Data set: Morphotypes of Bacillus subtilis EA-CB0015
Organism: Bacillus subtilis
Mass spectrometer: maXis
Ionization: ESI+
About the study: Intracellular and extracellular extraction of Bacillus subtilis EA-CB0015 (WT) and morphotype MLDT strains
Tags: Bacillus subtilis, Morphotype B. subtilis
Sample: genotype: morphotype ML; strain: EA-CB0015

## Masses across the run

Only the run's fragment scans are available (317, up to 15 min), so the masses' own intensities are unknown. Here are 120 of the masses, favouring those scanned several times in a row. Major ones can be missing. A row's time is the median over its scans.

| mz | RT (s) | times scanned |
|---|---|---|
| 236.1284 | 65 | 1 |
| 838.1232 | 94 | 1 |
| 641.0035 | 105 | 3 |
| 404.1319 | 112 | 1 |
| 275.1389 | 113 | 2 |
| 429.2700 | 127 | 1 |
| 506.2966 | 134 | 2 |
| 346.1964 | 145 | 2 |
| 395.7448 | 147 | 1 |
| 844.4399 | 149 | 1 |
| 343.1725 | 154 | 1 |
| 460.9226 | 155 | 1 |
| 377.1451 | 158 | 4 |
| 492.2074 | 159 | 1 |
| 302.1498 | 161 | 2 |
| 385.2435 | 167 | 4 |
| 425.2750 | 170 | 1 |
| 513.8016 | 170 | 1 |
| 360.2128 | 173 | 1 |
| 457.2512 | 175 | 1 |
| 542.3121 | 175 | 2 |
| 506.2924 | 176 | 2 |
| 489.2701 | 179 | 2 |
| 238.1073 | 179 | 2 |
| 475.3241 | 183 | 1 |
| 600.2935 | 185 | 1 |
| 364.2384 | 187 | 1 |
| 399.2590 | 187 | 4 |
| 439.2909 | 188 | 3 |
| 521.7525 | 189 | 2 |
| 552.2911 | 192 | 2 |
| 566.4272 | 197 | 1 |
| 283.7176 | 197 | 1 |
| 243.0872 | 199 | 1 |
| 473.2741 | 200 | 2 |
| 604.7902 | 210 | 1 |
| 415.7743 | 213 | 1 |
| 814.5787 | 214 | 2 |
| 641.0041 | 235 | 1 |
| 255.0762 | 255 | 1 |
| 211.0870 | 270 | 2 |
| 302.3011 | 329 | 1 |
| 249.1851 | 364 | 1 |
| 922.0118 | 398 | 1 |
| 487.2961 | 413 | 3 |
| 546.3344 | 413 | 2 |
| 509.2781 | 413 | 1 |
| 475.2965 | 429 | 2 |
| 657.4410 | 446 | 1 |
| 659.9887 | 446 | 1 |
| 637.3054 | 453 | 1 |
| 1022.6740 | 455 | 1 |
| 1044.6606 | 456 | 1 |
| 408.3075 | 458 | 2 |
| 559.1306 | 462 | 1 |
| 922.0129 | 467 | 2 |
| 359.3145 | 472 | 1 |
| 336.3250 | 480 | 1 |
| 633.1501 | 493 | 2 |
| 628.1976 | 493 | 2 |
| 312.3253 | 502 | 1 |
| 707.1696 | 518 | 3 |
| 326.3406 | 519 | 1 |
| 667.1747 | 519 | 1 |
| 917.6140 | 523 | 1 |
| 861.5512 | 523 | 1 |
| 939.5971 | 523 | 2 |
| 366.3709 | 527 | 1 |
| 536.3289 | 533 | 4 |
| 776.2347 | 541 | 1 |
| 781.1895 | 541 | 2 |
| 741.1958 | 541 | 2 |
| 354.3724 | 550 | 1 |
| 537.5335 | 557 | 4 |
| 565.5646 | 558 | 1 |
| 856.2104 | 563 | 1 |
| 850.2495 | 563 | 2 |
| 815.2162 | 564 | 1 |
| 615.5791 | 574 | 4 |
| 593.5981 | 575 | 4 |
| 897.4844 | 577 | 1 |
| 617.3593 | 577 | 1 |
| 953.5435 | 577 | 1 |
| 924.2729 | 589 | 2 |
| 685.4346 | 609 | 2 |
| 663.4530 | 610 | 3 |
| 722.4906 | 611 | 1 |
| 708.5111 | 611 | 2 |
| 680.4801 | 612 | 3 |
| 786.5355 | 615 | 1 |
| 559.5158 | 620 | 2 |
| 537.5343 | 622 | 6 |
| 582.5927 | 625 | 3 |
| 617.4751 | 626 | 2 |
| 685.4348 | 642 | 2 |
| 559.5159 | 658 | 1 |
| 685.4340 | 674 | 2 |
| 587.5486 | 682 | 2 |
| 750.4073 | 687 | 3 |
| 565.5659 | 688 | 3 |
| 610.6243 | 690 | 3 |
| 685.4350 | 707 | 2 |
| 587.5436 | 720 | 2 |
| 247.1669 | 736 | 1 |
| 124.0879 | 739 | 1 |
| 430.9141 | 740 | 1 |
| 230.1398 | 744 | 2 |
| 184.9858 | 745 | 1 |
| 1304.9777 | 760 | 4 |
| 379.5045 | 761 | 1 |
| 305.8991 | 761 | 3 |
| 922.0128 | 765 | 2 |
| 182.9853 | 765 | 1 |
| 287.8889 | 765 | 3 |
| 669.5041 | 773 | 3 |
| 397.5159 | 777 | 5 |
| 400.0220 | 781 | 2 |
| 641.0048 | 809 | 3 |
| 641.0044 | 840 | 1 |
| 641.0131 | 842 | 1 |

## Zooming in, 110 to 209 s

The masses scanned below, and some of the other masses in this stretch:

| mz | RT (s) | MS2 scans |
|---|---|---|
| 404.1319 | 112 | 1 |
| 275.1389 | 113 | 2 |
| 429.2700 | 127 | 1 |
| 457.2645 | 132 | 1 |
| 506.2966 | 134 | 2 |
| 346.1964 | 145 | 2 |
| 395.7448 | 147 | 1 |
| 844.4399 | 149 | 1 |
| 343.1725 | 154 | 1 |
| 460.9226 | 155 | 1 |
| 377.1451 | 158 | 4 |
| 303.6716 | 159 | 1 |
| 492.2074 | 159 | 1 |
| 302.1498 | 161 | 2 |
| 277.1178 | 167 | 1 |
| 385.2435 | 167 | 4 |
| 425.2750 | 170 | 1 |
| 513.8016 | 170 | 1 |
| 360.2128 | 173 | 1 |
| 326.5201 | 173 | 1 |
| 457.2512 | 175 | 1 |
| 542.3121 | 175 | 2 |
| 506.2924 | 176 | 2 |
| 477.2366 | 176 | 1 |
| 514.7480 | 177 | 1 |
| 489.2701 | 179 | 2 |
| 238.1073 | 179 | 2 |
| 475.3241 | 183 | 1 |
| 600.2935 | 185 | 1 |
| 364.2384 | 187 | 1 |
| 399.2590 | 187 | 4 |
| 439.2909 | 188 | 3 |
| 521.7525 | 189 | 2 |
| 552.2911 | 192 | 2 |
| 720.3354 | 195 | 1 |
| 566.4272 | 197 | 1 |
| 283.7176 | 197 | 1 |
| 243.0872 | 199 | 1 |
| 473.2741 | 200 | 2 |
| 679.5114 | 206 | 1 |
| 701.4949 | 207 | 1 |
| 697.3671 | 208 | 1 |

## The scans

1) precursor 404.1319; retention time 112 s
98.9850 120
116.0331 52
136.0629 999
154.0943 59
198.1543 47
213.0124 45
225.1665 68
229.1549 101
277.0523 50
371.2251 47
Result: C14H23N5O7P+; most likely C14H22N5O7P as [M+H]+. No structure assigned. A better scan would help confirm this.
Structure candidates for C14H22N5O7P [M+H]+, most likely first:
B-Factor, CCCCOP(=O)(O)OC1C(CO)OC(n2cnc3c(N)ncnc32)C1O (25%)
CCOP(=O)(OCC)OCC1OC(n2cnc3c(N)ncnc32)C(O)C1O (7%)
CCCCOP(=O)(O)OCC1OC(n2cnc3c(N)ncnc32)C(O)C1O (3%)
other (65%)
Annotated peaks:
229.1549: C11H21N2O3+ loss of C3H2N3O4P

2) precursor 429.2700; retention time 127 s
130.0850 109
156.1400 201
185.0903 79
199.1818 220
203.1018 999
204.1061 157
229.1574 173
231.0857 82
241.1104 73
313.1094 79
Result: C20H37N4O6+; most likely C20H36N4O6 as [M+H]+. No structure assigned. Likely class: Polypeptides. A better scan would help confirm this.
Annotated peaks:
156.1400: C9H18NO+
199.1818: C11H23N2O+
203.1018: C8H15N2O4+

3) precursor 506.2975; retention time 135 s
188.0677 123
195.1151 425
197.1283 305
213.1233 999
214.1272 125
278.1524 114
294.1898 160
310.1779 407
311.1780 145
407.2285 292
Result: C25H40N5O6+; most likely C25H39N5O6 as [M+H]+. No structure assigned. Likely class: Polypeptides. A better scan would help confirm this.
Structure candidates for C25H39N5O6 [M+H]+, most likely first:
CC(C)C(N)C(=O)N1CCCC1C(=O)N1CCCC1C(=O)N1CCCC1C(=O)N1CCCC1C(=O)O (in silico) (18%)
other (82%)
Annotated peaks:
188.0677: C6H10N3O4+
195.1151: C10H15N2O2+
197.1283: C10H17N2O2+
213.1233: C10H17N2O3+
294.1898: C13H28NO6+
310.1779: C15H24N3O4+ loss of C10H16N2O2
407.2285: C20H31N4O5+ loss of C5H9NO

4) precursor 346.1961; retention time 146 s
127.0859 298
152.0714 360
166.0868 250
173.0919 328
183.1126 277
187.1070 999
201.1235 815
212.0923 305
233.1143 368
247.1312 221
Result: Ion formula probably C15H28N3O6+.
Structure candidates for C15H27N3O6 [M+H]+, most likely first:
Leu-Asp-Val, CC(C)CC(N)C(=O)NC(CC(=O)O)C(=O)NC(C(=O)O)C(C)C (22%)
Val-Asp-Ile, CCC(C)C(NC(=O)C(CC(=O)O)NC(=O)C(N)C(C)C)C(=O)O (7%)
Ile-Asp-Val, CCC(C)C(N)C(=O)NC(CC(=O)O)C(=O)NC(C(=O)O)C(C)C (5%)
Asp-Val-Ile, CCC(C)C(NC(=O)C(NC(=O)C(N)CC(=O)O)C(C)C)C(=O)O (3%)
other (63%)
Annotated peaks:
127.0859: C6H11N2O+
152.0714: C8H10NO2+ loss of C7H18N2O4
166.0868: C9H12NO2+ loss of C6H16N2O4
173.0919: C7H13N2O3+ loss of C8H15NO3
183.1126: C9H15N2O2+ loss of C6H13NO4
187.1070: C8H15N2O3+ loss of C7H13NO3
201.1235: C9H17N2O3+ loss of C6H11NO3
212.0923: C10H14NO4+ loss of C5H14N2O2
233.1143: C9H17N2O5+ loss of C6H11NO
247.1312: C10H19N2O5+ loss of C5H9NO

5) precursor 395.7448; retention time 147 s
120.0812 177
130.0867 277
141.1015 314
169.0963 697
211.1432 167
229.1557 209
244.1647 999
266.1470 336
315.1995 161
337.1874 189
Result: Fragments with one fitting formula: 120.0812 C8H10N+. Often a marker: 120.0812 (phenylalanine immonium); isomers are possible.

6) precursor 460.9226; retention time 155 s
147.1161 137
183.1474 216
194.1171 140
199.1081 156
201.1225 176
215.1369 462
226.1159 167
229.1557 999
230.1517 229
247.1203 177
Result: No annotation.

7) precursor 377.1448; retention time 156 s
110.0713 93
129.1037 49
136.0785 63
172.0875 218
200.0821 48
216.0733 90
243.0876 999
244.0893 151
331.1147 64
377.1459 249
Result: Tentatively Riboflavin, Cc1cc2nc3c(=O)[nH]c(=O)nc-3n(CC(O)C(O)C(O)CO)c2cc1C (C17H20N4O6, [M+H]+). Likely class: Pteridines and derivatives.
Structure candidates for C17H20N4O6 [M+H]+, most likely first:
Riboflavin, Cc1cc2nc3c(=O)[nH]c(=O)nc-3n(CC(O)C(O)C(O)CO)c2cc1C (66%)
Cc1cc2nc(-c3nnco3)c(=O)n(CC(O)C(O)C(O)CO)c2cc1C (9%)
Cc1cc2nc3[nH]c(=O)n(CC(O)C(O)C(O)CO)c(=O)c3nc2cc1C (6%)
Cc1cccc2c1nc1c(=O)n(C)c(=O)nc-1n2CC(O)C(O)C(O)CO (4%)
other (15%)
Annotated peaks:
110.0713: C5H8N3+
129.1037: C6H13N2O+
172.0875: C10H10N3+
200.0821: C11H10N3O+ loss of C6H11NO5
377.1459: C17H21N4O6+ precursor

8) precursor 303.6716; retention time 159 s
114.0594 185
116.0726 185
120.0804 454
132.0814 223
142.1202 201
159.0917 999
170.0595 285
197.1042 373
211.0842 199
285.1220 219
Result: Not annotated.

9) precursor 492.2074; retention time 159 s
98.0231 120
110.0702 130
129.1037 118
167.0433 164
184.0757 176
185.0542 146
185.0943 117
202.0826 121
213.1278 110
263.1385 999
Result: Fragments with one fitting formula: 129.1037 C6H13N2O+.

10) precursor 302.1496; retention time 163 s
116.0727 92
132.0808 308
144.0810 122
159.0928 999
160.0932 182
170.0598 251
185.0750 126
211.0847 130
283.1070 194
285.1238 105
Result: [M+H]+ of C16H19N3O3; a weak lead is trp-pro, NC(Cc1c[nH]c2ccccc12)C(=O)N1CCCC1C(=O)O or something close to it. Likely class: Carboxylic acids and derivatives.
Annotated peaks:
132.0808: C9H10N+ loss of C7H10N2O3
144.0810: C10H10N+ loss of C6H10N2O3
159.0928: C10H11N2+ loss of C6H9NO3
170.0598: C11H8NO+ loss of C5H12N2O2
285.1238: C16H17N2O3+ loss of NH3

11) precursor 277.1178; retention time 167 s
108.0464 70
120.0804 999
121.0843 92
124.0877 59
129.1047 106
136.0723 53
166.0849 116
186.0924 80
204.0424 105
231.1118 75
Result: Ion formula probably C14H17N2O4+.
Structure candidates for C14H18N2O5 [M+H-H2O]+, most likely first:
Glutamylphenylalanine, NC(CCC(=O)NC(Cc1ccccc1)C(=O)O)C(=O)O (21%)
other (79%)
Annotated peaks:
120.0804: C8H10N+ loss of C6H7NO4
186.0924: C12H12NO+ loss of C2H5NO3
231.1118: C13H15N2O2+ loss of CH2O2

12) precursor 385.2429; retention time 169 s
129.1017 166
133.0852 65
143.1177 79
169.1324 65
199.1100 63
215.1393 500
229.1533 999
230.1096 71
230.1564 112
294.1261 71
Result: C18H33N4O5+; most likely C18H32N4O5 as [M+H]+. No structure assigned. Likely class: Polypeptides. A better scan would help confirm this.
Structure candidates for C18H32N4O5 [M+H]+, most likely first:
CCC(C)C(NC(=O)C1CCCN1C(=O)CNC(=O)C(N)C(C)C)C(=O)O (in silico) (8%)
CC(C)CC(NC(=O)C1CCCN1C(=O)CNC(=O)C(N)C(C)C)C(=O)O (in silico) (4%)
other (88%)
Annotated peaks:
129.1017: C6H13N2O+
143.1177: C7H15N2O+
199.1100: C9H15N2O3+ loss of C9H18N2O2
215.1393: C10H19N2O3+ loss of C8H14N2O2
229.1533: C11H21N2O3+ loss of C7H12N2O2

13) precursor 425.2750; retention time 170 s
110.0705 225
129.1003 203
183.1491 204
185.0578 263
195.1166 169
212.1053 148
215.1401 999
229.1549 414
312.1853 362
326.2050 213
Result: C21H37N4O5+; most likely C21H36N4O5 as [M+H]+. No structure assigned. Likely class: Polypeptides. A better scan would help confirm this.
Structure candidates for C21H36N4O5 [M+H]+, most likely first:
CCC(C)C(N)C(=O)N1CCCC1C(=O)N1CCCC1C(=O)NC(C(=O)O)C(C)C (in silico) (8%)
CC(C)CC(N)C(=O)N1CCCC1C(=O)N1CCCC1C(=O)NC(C(=O)O)C(C)C (in silico) (5%)
other (87%)
Annotated peaks:
110.0705: C5H8N3+
183.1491: C10H19N2O+
185.0578: C7H9N2O4+
195.1166: C15H15+
215.1401: C10H19N2O3+
229.1549: C11H21N2O3+ loss of C10H16N2O2

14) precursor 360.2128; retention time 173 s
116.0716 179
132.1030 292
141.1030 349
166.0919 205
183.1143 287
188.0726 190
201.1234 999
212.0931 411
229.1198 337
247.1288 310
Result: C16H30N3O6+; most likely C16H29N3O6 as [M+H]+. No structure assigned.
Structure candidates for C16H29N3O6 [M+H]+, most likely first:
Asp-Ile-Leu, CCC(C)C(NC(=O)C(N)CC(=O)O)C(=O)NC(CC(C)C)C(=O)O (18%)
Asp-Leu-Leu, CC(C)CC(NC(=O)C(CC(C)C)NC(=O)C(N)CC(=O)O)C(=O)O (17%)
Asp-Ile-Ile, CCC(C)C(NC(=O)C(NC(=O)C(N)CC(=O)O)C(C)CC)C(=O)O (11%)
Leu-Asp-Leu, CC(C)CC(N)C(=O)NC(CC(=O)O)C(=O)NC(CC(C)C)C(=O)O (6%)
Asp-Leu-Ile, CCC(C)C(NC(=O)C(CC(C)C)NC(=O)C(N)CC(=O)O)C(=O)O (5%)
other (43%)
Annotated peaks:
116.0716: C5H10NO2+
132.1030: C6H14NO2+
141.1030: C7H13N2O+
183.1143: C9H15N2O2+ loss of C7H15NO4
188.0726: C11H10NO2+
201.1234: C9H17N2O3+ loss of C7H13NO3
212.0931: C10H14NO4+ loss of C6H16N2O2
229.1198: C10H17N2O4+ loss of C6H13NO2
247.1288: C10H19N2O5+ loss of C6H11NO

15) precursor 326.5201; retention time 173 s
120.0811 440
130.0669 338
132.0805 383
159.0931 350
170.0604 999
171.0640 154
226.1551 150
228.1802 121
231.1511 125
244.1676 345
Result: Fragments with one fitting formula: 120.0811 C8H10N+. Often a marker: 120.0811 (phenylalanine immonium); isomers are possible.

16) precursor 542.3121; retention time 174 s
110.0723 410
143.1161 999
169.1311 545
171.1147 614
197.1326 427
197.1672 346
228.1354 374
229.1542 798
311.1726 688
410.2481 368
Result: Unknown.

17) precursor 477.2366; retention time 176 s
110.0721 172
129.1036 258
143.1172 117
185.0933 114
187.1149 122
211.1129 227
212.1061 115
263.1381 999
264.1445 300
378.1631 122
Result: Ion formula probably C23H33N4O7+. A better scan would help confirm this.
Annotated peaks:
110.0721: C5H8N3+
129.1036: C6H13N2O+
143.1172: C7H15N2O+
185.0933: C8H13N2O3+
211.1129: C15H15O+
264.1445: C11H22NO6+

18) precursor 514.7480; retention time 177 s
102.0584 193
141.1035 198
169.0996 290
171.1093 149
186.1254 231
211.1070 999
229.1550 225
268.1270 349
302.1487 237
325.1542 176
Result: Fragments with one fitting formula: 141.1035 C7H13N2O+.

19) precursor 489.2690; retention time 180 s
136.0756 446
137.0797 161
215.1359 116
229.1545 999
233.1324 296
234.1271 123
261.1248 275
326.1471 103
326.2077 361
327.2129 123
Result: C25H37N4O6+; most likely C25H36N4O6 as [M+H]+. No structure assigned. Likely class: Polypeptides.
Structure candidates for C25H36N4O6 [M+H]+, most likely first:
CCC(C)C(NC(=O)C1CCCN1C(=O)C1CCCN1C(=O)C(N)Cc1ccc(O)cc1)C(=O)O (in silico) (6%)
CC(C)CC(NC(=O)C1CCCN1C(=O)C1CCCN1C(=O)C(N)Cc1ccc(O)cc1)C(=O)O (in silico) (4%)
other (90%)
Annotated peaks:
136.0756: C8H10NO+
229.1545: C11H21N2O3+
233.1324: C18H17+
234.1271: C17H16N+
261.1248: C14H17N2O3+
326.2077: C16H28N3O4+ loss of C9H9NO2

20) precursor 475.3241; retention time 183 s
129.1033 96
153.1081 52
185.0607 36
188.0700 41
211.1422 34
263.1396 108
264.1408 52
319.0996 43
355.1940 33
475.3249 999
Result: C24H44N4NaO4+; most likely C24H44N4O4 as [M+Na]+. No structure assigned. Another ion of the same compound would help confirm this.
Annotated peaks:
129.1033: C6H13N2O+
185.0607: C12H9O2+
475.3249: C24H44N4NaO4+ precursor

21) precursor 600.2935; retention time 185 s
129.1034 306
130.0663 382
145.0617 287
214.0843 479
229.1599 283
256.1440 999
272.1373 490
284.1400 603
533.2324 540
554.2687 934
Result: Fragments with one fitting formula: 130.0663 C9H8N+. Often a marker: 130.0663 (indole methylene); isomers are possible.

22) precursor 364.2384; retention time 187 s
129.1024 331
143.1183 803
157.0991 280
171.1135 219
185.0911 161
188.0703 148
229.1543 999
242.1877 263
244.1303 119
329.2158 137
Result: Ion formula probably C23H30N3O+. A better scan would help confirm this. Much of the strong signal is not assigned to this ion.

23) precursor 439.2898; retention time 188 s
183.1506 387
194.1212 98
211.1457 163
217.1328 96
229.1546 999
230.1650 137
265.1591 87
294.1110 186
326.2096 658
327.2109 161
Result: C22H39N4O5+; most likely C22H38N4O5 as [M+H]+. No structure assigned. A better scan would help confirm this.
Structure candidates for C22H38N4O5 [M+H]+, most likely first:
CC(C)CC(N)C(=O)N1CCCC1C(=O)N1CCCC1C(=O)NC(CC(C)C)C(=O)O (11%)
CCC(C)C(N)C(=O)N1CCCC1C(=O)N1CCCC1C(=O)NC(CC(C)C)C(=O)O (in silico) (6%)
CCC(C)C(N)C(=O)N1CCCC1C(=O)N1CCCC1C(=O)NC(C(=O)O)C(C)CC (in silico) (5%)
CCC(C)C(NC(=O)C1CCCN1C(=O)C1CCCN1C(=O)C(N)CC(C)C)C(=O)O (in silico) (3%)
other (75%)
Annotated peaks:
183.1506: C10H19N2O+
211.1457: C11H19N2O2+
217.1328: C13H17N2O+
229.1546: C11H21N2O3+
230.1650: C14H20N3+
265.1591: C19H21O+

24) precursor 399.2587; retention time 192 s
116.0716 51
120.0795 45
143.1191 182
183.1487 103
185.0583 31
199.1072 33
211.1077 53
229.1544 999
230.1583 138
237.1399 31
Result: C19H35N4O5+; most likely C19H34N4O5 as [M+H]+. No structure assigned.
Structure candidates for C19H34N4O5 [M+H]+, most likely first:
CCC(C)C(NC(=O)C1CCCN1C(=O)C(NC(=O)C(C)N)C(C)C)C(=O)O (22%)
CCC(C)C(NC(=O)C1CCCN1C(=O)C(NC(=O)CN)C(C)CC)C(=O)O (in silico) (3%)
other (75%)
Annotated peaks:
116.0716: C5H10NO2+
143.1191: C7H15N2O+
183.1487: C10H19N2O+
211.1077: C10H15N2O3+ loss of C9H20N2O2
229.1544: C11H21N2O3+ loss of C8H14N2O2

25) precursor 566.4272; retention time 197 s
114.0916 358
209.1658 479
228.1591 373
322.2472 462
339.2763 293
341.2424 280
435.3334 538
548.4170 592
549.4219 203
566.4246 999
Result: C30H56N5O5+; most likely C30H55N5O5 as [M+H]+. No structure assigned.
Structure candidates for C30H55N5O5 [M+H]+, most likely first:
O=C1CCCCCNC(=O)CCCCCNC(=O)CCCCCNC(=O)CCCCCNC(=O)CCCCCN1 (45%)
other (55%)
Annotated peaks:
114.0916: C6H12NO+
209.1658: C12H21N2O+
228.1591: C12H22NO3+
339.2763: C18H35N4O2+
341.2424: C18H33N2O4+
435.3334: C24H43N4O3+ loss of C6H13NO2
548.4170: C30H54N5O4+ loss of H2O
566.4246: C30H56N5O5+ precursor

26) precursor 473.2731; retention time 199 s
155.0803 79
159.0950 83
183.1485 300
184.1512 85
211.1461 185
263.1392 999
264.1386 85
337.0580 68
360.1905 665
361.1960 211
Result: C25H37N4O5+; most likely C25H36N4O5 as [M+H]+. No structure assigned. A better scan would help confirm this.
Annotated peaks:
183.1485: C10H19N2O+
211.1461: C11H19N2O2+
263.1392: C14H19N2O3+
264.1386: C18H18NO+
360.1905: C19H26N3O4+ loss of C6H11NO

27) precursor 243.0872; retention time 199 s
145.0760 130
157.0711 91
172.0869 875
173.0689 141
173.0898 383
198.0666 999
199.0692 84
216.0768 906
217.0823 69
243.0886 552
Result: [M+H]+ of C12H10N4O2, probably lumichrome, Cc1cc2nc3[nH]c(=O)[nH]c(=O)c3nc2cc1C.
Structure candidates for C12H10N4O2 [M+H]+, most likely first:
lumichrome, Cc1cc2nc3[nH]c(=O)[nH]c(=O)c3nc2cc1C (86%)
other (14%)
Annotated peaks:
145.0760: C9H9N2+ loss of C3H2N2O2
172.0869: C10H10N3+ loss of C2HNO2
198.0666: C11H8N3O+ loss of CH3NO
216.0768: C11H10N3O2+ loss of HCN
243.0886: C12H11N4O2+ precursor

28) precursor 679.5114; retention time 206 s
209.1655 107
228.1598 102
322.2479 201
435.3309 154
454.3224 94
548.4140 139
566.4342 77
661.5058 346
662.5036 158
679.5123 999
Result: Ion formula probably C36H67N6O6+.
Annotated peaks:
209.1655: C12H21N2O+
228.1598: C12H22NO3+
548.4140: C30H54N5O4+ loss of C6H13NO2
661.5058: C36H65N6O5+ loss of H2O
679.5123: C36H67N6O6+ precursor

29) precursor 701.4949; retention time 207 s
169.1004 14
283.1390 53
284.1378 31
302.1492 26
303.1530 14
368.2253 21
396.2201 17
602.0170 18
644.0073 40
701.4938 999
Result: Tentatively O=C1CCCCCNC(=O)CCCCCNC(=O)CCCCCNC(=O)CCCCCNC(=O)CCCCCNC(=O)CCCCCN1 (C36H66N6O6, [M+Na]+). Another ion of the same compound would help confirm this.
Annotated peaks:
396.2201: C16H31N5NaO5+
701.4938: C36H66N6NaO6+ precursor

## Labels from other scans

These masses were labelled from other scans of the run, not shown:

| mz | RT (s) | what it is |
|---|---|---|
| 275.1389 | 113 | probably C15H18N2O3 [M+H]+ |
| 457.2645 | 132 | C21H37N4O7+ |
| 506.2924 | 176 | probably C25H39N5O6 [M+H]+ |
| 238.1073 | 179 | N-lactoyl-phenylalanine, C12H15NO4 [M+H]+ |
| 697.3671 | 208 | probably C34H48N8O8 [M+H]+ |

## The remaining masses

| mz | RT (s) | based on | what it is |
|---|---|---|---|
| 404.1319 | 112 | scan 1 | probably C14H22N5O7P [M+H]+ |
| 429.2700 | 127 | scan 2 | probably C20H36N4O6 [M+H]+ |
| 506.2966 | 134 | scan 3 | probably C25H39N5O6 [M+H]+ |
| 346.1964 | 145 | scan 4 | tentatively C15H28N3O6+ |
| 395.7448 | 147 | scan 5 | not assigned |
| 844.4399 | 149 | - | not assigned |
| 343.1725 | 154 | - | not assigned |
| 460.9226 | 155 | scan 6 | not assigned |
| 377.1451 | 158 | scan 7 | tentatively Riboflavin, C17H20N4O6 [M+H]+ |
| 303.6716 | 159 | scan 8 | not assigned |
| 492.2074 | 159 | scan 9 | not assigned |
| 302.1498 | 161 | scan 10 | tentatively trp-pro or an isomer, C16H19N3O3 [M+H]+ |
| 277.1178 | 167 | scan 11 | tentatively C14H17N2O4+ |
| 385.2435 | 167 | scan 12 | probably C18H32N4O5 [M+H]+ |
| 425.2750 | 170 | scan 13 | probably C21H36N4O5 [M+H]+ |
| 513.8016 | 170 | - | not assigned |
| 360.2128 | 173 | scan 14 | probably C16H29N3O6 [M+H]+ |
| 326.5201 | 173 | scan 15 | not assigned |
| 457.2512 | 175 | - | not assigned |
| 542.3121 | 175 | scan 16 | not assigned |
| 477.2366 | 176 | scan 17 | tentatively C23H33N4O7+ |
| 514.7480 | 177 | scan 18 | not assigned |
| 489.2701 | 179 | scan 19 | probably C25H36N4O6 [M+H]+ |
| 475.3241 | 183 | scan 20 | probably C24H44N4O4 [M+Na]+ |
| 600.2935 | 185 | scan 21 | not assigned |
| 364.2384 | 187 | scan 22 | tentatively C23H30N3O+ (the spectrum may be mixed) |
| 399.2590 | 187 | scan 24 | probably C19H34N4O5 [M+H]+ |
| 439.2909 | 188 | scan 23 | probably C22H38N4O5 [M+H]+ |
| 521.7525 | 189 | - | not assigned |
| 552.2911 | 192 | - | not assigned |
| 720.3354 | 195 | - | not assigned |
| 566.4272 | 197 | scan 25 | probably C30H55N5O5 [M+H]+ |
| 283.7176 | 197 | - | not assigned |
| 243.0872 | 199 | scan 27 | likely lumichrome, C12H10N4O2 [M+H]+ |
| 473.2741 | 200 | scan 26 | probably C25H36N4O5 [M+H]+ |
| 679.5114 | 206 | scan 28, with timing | probably [M+H]+ of the molecule that gives 701.4949 (C36H66N6O6), usually a lab contaminant |
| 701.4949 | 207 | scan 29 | tentatively O=C1CCCCCNC(=O)CCCCCNC(=O)CCCCCNC(=O)CCCCCNC(=O)CCCCCNC(=O)CCCCCN1, C36H66N6O6 [M+Na]+, usually a lab contaminant |

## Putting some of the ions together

- At 207 s, 2 masses probably come from one molecule, tentatively O=C1CCCCCNC(=O)CCCCCNC(=O)CCCCCNC(=O)CCCCCNC(=O)CCCCCNC(=O)CCCCCN1 (C36H66N6O6), usually a lab contaminant: 701.4949 [M+Na]+ and 679.5114 [M+H]+.